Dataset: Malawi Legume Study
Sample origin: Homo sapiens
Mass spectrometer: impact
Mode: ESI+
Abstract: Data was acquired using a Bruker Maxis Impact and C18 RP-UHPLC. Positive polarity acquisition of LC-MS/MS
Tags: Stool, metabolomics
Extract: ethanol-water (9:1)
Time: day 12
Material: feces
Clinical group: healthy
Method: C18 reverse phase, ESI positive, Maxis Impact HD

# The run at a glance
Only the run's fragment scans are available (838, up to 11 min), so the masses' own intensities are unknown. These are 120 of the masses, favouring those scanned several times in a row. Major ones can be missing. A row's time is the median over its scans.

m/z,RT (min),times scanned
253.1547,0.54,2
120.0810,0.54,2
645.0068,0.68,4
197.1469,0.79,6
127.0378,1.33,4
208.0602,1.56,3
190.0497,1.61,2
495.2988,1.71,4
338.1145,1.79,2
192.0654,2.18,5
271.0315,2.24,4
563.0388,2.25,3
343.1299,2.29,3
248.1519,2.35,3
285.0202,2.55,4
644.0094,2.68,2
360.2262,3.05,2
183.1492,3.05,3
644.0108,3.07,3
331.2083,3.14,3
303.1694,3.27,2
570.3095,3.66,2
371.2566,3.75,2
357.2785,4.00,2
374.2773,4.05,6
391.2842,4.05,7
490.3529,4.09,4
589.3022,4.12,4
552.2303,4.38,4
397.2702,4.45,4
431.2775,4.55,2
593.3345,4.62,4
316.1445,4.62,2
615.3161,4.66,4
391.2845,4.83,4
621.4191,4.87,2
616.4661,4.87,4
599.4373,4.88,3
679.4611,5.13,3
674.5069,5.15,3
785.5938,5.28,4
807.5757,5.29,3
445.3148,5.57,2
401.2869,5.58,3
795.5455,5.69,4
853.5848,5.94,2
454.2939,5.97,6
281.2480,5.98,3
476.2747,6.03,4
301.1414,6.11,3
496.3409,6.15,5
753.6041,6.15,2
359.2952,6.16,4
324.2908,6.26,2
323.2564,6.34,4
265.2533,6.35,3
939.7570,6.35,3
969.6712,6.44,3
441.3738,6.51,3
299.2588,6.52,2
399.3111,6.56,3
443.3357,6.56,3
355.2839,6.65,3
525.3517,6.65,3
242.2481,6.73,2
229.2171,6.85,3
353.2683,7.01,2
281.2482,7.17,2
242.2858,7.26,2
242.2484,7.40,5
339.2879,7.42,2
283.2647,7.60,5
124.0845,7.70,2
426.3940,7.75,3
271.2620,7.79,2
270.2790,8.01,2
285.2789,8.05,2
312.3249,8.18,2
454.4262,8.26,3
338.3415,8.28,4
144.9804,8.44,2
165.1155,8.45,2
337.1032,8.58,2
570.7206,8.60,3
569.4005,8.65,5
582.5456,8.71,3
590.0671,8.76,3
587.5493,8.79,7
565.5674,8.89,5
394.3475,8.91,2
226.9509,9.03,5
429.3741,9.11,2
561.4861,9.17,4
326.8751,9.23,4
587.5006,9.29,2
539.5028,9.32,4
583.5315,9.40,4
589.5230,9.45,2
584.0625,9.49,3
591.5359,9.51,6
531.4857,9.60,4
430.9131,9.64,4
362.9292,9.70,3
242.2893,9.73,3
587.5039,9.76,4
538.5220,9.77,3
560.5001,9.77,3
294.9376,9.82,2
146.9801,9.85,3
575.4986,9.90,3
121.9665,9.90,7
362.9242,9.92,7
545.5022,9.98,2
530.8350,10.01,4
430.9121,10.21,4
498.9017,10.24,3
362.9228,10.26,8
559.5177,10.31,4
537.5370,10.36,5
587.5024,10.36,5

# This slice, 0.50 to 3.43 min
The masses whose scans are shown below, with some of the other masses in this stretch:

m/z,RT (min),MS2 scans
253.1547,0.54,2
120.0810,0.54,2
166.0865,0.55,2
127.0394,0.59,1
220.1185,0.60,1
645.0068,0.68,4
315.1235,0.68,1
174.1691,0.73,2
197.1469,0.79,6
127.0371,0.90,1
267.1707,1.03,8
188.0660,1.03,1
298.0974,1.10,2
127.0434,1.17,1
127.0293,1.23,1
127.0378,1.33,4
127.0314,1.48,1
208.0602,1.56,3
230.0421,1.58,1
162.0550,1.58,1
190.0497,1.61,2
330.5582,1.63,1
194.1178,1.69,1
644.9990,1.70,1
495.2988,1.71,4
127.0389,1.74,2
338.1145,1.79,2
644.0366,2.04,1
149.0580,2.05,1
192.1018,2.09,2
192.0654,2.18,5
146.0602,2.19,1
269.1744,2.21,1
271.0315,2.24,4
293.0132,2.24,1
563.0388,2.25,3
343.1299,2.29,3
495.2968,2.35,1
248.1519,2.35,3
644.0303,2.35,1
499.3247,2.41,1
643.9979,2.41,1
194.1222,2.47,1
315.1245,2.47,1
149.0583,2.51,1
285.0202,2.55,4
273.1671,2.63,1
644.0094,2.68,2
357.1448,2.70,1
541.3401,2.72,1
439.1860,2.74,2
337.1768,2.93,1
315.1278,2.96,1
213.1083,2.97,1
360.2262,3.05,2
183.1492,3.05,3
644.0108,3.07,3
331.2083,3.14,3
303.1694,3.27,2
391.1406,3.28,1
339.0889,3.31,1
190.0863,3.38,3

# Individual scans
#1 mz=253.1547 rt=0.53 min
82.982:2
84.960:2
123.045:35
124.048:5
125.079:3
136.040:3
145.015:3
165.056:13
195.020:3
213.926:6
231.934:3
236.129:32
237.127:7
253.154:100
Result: Precursor loses NH3 to 236.129. Ion C13H21N2O3+, likely [M+H]+ of C13H20N2O3; structure open. A better scan would help confirm this.
Ranked candidates for C13H20N2O3 [M+H]+:
- N-(4-aminobutyl)-3-(3,4-dihydroxyphenyl)propanimidic acid, NCCCCNC(=O)CCc1ccc(O)c(O)c1 (0.15)
- N-(4-aminobutyl)-3,5-dimethoxybenzamide, COc1cc(OC)cc(C(=O)NCCCCN)c1 (0.04)
- other (0.81)

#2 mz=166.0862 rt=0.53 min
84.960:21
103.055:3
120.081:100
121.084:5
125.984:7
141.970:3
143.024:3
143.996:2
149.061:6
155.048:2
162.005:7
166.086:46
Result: Precursor loses CH2O2 to 120.081. [M+H]+ of C9H11NO2, probably Phenylalanine, NC(Cc1ccccc1)C(=O)O. A better scan would help confirm this.
Ranked candidates for C9H11NO2 [M+H]+:
- Phenylalanine, NC(Cc1ccccc1)C(=O)O (0.81)
- other (0.19)

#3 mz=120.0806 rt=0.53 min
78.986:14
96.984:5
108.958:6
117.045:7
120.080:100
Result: Tentative composition C8H10N+. Possibly formed in the source.

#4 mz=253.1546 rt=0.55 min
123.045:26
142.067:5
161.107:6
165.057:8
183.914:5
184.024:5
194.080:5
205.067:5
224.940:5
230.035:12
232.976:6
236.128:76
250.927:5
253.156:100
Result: Precursor loses NH3 to 236.128. Ion C13H21N2O3+, likely [M+H]+ of C13H20N2O3; structure open.
Ranked candidates for C13H20N2O3 [M+H]+:
- N-(4-aminobutyl)-3-(3,4-dihydroxyphenyl)propanimidic acid, NCCCCNC(=O)CCc1ccc(O)c(O)c1 (0.08)
- CC12CCC(C(=O)NCCN)(C(=O)C1=O)C2(C)C (0.06)
- other (0.86)

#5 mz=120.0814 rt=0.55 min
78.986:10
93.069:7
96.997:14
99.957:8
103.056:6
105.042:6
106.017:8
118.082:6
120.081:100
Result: Precursor loses NH3 to 103.056. Ion formula C8H10N+; adduct and structure open. A better scan would help confirm this.

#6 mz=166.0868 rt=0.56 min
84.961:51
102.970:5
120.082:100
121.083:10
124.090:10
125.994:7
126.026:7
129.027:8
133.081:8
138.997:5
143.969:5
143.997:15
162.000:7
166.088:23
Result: Precursor loses CH2O2 to 120.082. [M+H]+ of C9H11NO2, probably Phenylalanine, NC(Cc1ccccc1)C(=O)O.
Ranked candidates for C9H11NO2 [M+H]+:
- Phenylalanine, NC(Cc1ccccc1)C(=O)O (0.85)
- other (0.15)

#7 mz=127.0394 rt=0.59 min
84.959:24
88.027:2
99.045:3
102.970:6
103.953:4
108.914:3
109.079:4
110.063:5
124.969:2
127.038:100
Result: Likely inorganic or metal-containing ion.

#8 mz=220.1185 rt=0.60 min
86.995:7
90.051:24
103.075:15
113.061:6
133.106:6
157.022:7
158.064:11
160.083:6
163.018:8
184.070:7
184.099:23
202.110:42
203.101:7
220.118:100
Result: Fragment formulas: 113.061 C6H9O2+, 103.075 C5H11O2+. Ion formula C9H18NO5+; adduct and structure open.

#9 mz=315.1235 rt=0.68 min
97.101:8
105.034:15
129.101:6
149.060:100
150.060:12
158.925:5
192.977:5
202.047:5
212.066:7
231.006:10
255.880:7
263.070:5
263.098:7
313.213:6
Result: Ion C18H19O5+, likely [M+H]+ of C18H18O5; structure open. A better scan would help confirm this.
Ranked candidates for C18H18O5 [M+H]+:
- Diethylene glycol dibenzoate, O=C(OCCOCCOC(=O)c1ccccc1)c1ccccc1 (0.40)
- other (0.60)

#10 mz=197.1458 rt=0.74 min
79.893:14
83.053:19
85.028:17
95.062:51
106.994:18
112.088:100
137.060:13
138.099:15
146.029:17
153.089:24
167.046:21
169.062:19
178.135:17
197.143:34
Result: Formula: undetermined. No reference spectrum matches.

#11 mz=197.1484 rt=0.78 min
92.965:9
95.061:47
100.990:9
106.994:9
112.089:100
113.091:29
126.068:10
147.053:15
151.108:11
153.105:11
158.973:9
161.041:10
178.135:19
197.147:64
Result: Precursor loses C2H6O to 151.108. Formula: undetermined. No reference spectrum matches.

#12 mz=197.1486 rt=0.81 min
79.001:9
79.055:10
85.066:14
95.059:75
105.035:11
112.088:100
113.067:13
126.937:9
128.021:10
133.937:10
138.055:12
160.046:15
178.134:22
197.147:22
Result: Formula: undetermined. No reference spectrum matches.

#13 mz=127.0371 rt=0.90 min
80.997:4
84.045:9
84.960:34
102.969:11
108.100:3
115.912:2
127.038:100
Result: Likely inorganic or metal-containing ion.

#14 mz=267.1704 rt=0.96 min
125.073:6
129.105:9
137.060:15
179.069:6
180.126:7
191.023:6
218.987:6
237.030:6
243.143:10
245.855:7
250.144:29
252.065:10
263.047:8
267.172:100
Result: Precursor loses NH3 to 250.144. Ion C14H23N2O3+, likely [M+H]+ of C14H22N2O3; structure open.

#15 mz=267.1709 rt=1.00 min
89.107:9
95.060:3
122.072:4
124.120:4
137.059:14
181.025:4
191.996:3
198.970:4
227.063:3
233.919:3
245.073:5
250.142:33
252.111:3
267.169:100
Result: Fragments: 250.142 C14H20NO3+, 137.059 C8H9O2+. Tentative composition C14H23N2O3+.
Ranked candidates for C14H22N2O3 [M+H]+:
- COc1cc(CCC(=O)NCCCCN)ccc1O (0.10)
- other (0.90)

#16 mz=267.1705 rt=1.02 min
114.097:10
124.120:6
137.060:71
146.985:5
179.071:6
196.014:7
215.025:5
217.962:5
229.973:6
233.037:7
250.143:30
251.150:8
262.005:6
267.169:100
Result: Precursor loses NH3 to 250.143. Peaks explained: 250.143 C14H20NO3+, 179.071 C10H11O3+, 137.060 C8H9O2+. Tentative composition C14H23N2O3+.

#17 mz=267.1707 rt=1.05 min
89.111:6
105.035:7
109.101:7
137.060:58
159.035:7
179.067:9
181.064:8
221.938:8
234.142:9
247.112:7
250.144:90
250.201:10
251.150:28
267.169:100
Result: Precursor loses NH3 to 250.144. Peaks explained: 250.144 C14H20NO3+, 137.060 C8H9O2+, 109.101 C8H13+. Ion C14H23N2O3+, likely [M+H]+ of C14H22N2O3; structure open.
Ranked candidates for C14H22N2O3 [M+H]+:
- COc1cc(CCC(=O)NCCCCN)ccc1O (0.14)
- other (0.86)

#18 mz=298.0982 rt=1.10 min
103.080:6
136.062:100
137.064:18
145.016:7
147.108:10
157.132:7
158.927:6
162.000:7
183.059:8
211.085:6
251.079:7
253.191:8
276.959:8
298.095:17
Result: Tentative composition C11H16N5O3S+.
Ranked candidates for C11H15N5O3S [M+H]+:
- CSC1C(O)C(CO)OC1n1cnc2c(N)ncnc21 (0.04)
- CC1(n2cnc3c(N)ncnc32)OC(CO)C(O)C1S (0.04)
- 5'-methylthioadenosine, CSCC1OC(n2cnc3c(N)ncnc32)C(O)C1O (0.03)
- other (0.89)

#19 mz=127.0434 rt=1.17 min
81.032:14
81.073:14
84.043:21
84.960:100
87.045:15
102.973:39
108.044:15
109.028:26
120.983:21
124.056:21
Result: Probably not a sample metabolite as such: calcium adduct ion, CaC5H11O+.

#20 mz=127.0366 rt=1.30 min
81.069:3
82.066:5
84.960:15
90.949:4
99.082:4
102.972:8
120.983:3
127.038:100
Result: Likely inorganic or metal-containing ion.

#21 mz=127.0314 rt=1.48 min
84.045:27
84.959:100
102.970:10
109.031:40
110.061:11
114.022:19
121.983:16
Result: Likely inorganic or metal-containing ion.

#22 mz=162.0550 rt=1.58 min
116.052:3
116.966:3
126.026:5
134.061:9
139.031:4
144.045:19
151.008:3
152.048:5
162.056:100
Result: Precursor loses H2O to 144.045, CO to 134.061. Tentative composition C9H8NO2+. A better scan would help confirm this.
Ranked candidates for C9H7NO2 [M+H]+:
- 2,8-Quinolinediol, O=c1ccc2cccc(O)c2[nH]1 (0.08)
- Quinoline-4,8-diol, Oc1ccnc2c(O)cccc12 (0.04)
- other (0.88)

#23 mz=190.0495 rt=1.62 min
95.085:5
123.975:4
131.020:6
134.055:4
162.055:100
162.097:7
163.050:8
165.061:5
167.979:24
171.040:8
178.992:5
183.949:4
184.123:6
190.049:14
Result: Precursor loses CO to 162.055. [M+H]+ of C10H7NO3; best candidate, uncertain: Kynurenic acid, O=C(O)c1cc(=O)c2ccccc2[nH]1. A better scan would help confirm this.
Ranked candidates for C10H7NO3 [M+H]+:
- Kynurenic acid, O=C(O)c1cc(=O)c2ccccc2[nH]1 (0.51)
- 8-hydroxy-2-quinolinecarboxylic acid, O=C(O)c1ccc2cccc(O)c2n1 (0.05)
- other (0.44)

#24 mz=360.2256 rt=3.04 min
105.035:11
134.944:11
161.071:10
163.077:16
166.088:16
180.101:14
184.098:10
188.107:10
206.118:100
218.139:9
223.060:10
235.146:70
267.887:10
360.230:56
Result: Tentative composition C20H30N3O3+. A better scan would help confirm this.

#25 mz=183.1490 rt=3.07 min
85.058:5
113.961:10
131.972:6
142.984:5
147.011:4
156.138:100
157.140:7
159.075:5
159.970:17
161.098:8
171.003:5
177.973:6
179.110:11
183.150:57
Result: Precursor loses HCN to 156.138. Ion C10H19N2O+, likely [M+H]+ of C10H18N2O; structure open. A better scan would help confirm this.

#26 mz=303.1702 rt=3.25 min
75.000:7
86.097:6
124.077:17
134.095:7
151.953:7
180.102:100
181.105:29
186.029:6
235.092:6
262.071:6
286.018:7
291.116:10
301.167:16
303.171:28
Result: Tentative composition C17H23N2O3+.

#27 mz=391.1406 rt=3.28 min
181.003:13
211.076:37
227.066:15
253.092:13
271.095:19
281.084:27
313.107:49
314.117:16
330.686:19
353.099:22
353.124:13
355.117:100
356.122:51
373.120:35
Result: Precursor loses C6H12O6 to 211.076. Tentative composition C20H23O8+. A better scan would help confirm this.

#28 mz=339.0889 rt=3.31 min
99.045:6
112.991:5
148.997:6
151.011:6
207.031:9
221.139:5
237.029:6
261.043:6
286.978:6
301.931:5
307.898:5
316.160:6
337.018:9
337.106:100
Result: Likely siloxane background ion. A better scan would help confirm this.

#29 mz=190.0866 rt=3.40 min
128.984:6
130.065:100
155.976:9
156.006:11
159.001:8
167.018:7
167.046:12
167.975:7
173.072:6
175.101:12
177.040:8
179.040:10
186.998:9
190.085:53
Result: Precursor loses C2H4O2 to 130.065. Ion C11H12NO2+, likely [M+H]+ of C11H11NO2; structure open.
Ranked candidates for C11H11NO2 [M+H]+:
- Indole-3-propionic acid, O=C(O)CCc1c[nH]c2ccccc12 (0.10)
- other (0.90)

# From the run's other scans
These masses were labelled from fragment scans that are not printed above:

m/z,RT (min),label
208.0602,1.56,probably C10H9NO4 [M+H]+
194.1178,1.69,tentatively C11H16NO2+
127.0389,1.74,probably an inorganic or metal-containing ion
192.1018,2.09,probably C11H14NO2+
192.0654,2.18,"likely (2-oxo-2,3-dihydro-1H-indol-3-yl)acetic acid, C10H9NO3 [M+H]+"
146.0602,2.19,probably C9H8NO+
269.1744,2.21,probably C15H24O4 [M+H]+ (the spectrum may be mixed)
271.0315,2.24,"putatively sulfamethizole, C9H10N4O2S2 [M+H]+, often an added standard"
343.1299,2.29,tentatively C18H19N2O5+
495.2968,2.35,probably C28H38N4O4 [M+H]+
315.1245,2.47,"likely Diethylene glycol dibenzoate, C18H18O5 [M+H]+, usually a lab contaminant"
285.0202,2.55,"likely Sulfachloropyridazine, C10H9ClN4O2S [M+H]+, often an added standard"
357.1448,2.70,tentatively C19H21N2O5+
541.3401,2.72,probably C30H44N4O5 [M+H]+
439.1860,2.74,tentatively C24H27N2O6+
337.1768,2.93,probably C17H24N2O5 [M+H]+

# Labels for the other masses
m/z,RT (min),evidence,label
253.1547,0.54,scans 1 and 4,probably C13H20N2O3 [M+H]+
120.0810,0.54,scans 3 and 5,tentatively C8H10N+
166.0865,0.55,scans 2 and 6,"likely Phenylalanine, C9H11NO2 [M+H]+"
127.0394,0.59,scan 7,probably an inorganic or metal-containing ion
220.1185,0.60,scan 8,probably C9H18NO5+
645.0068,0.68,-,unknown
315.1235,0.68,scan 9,probably C18H18O5 [M+H]+
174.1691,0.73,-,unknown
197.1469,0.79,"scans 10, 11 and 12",unknown
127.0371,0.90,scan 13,probably an inorganic or metal-containing ion
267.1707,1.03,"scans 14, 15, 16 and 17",probably C14H22N2O3 [M+H]+
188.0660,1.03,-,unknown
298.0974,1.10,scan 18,tentatively C11H16N5O3S+
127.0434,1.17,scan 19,probably a calcium adduct ion
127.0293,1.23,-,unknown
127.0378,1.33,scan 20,probably an inorganic or metal-containing ion
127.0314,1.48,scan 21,probably an inorganic or metal-containing ion
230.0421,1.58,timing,probably [M+Na]+ of the molecule that gives 208.0602 (C10H9NO4)
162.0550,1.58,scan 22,tentatively C9H8NO2+
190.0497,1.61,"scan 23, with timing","tentatively Kynurenic acid, C10H7NO3 [M+H]+, though it may just be [M+H-H2O]+ of the molecule that gives 208.0602 (C10H9NO4)"
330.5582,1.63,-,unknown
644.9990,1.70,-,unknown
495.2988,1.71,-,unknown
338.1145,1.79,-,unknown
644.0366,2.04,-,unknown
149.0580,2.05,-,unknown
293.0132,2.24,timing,"probably [M+Na]+ of the molecule that gives 271.0315 (putatively sulfamethizole), often an added standard"
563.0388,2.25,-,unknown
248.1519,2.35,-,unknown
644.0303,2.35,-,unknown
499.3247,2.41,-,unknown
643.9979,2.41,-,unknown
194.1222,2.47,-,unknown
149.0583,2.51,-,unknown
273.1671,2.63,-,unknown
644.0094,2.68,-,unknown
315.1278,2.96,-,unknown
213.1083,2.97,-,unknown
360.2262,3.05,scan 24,tentatively C20H30N3O3+
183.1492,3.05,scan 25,probably C10H18N2O [M+H]+
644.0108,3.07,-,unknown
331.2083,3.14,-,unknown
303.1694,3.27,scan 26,tentatively C17H23N2O3+
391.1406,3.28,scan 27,tentatively C20H23O8+
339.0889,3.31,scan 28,probably a siloxane background ion
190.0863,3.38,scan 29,probably C11H11NO2 [M+H]+

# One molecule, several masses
- At 1.56 min, 2 masses probably come from one molecule, C10H9NO4: 208.0602 [M+H]+ and 230.0421 [M+Na]+.
- At 2.24 min, 2 masses probably come from one molecule, putatively sulfamethizole (C9H10N4O2S2), often an added standard: 271.0315 [M+H]+ and 293.0132 [M+Na]+.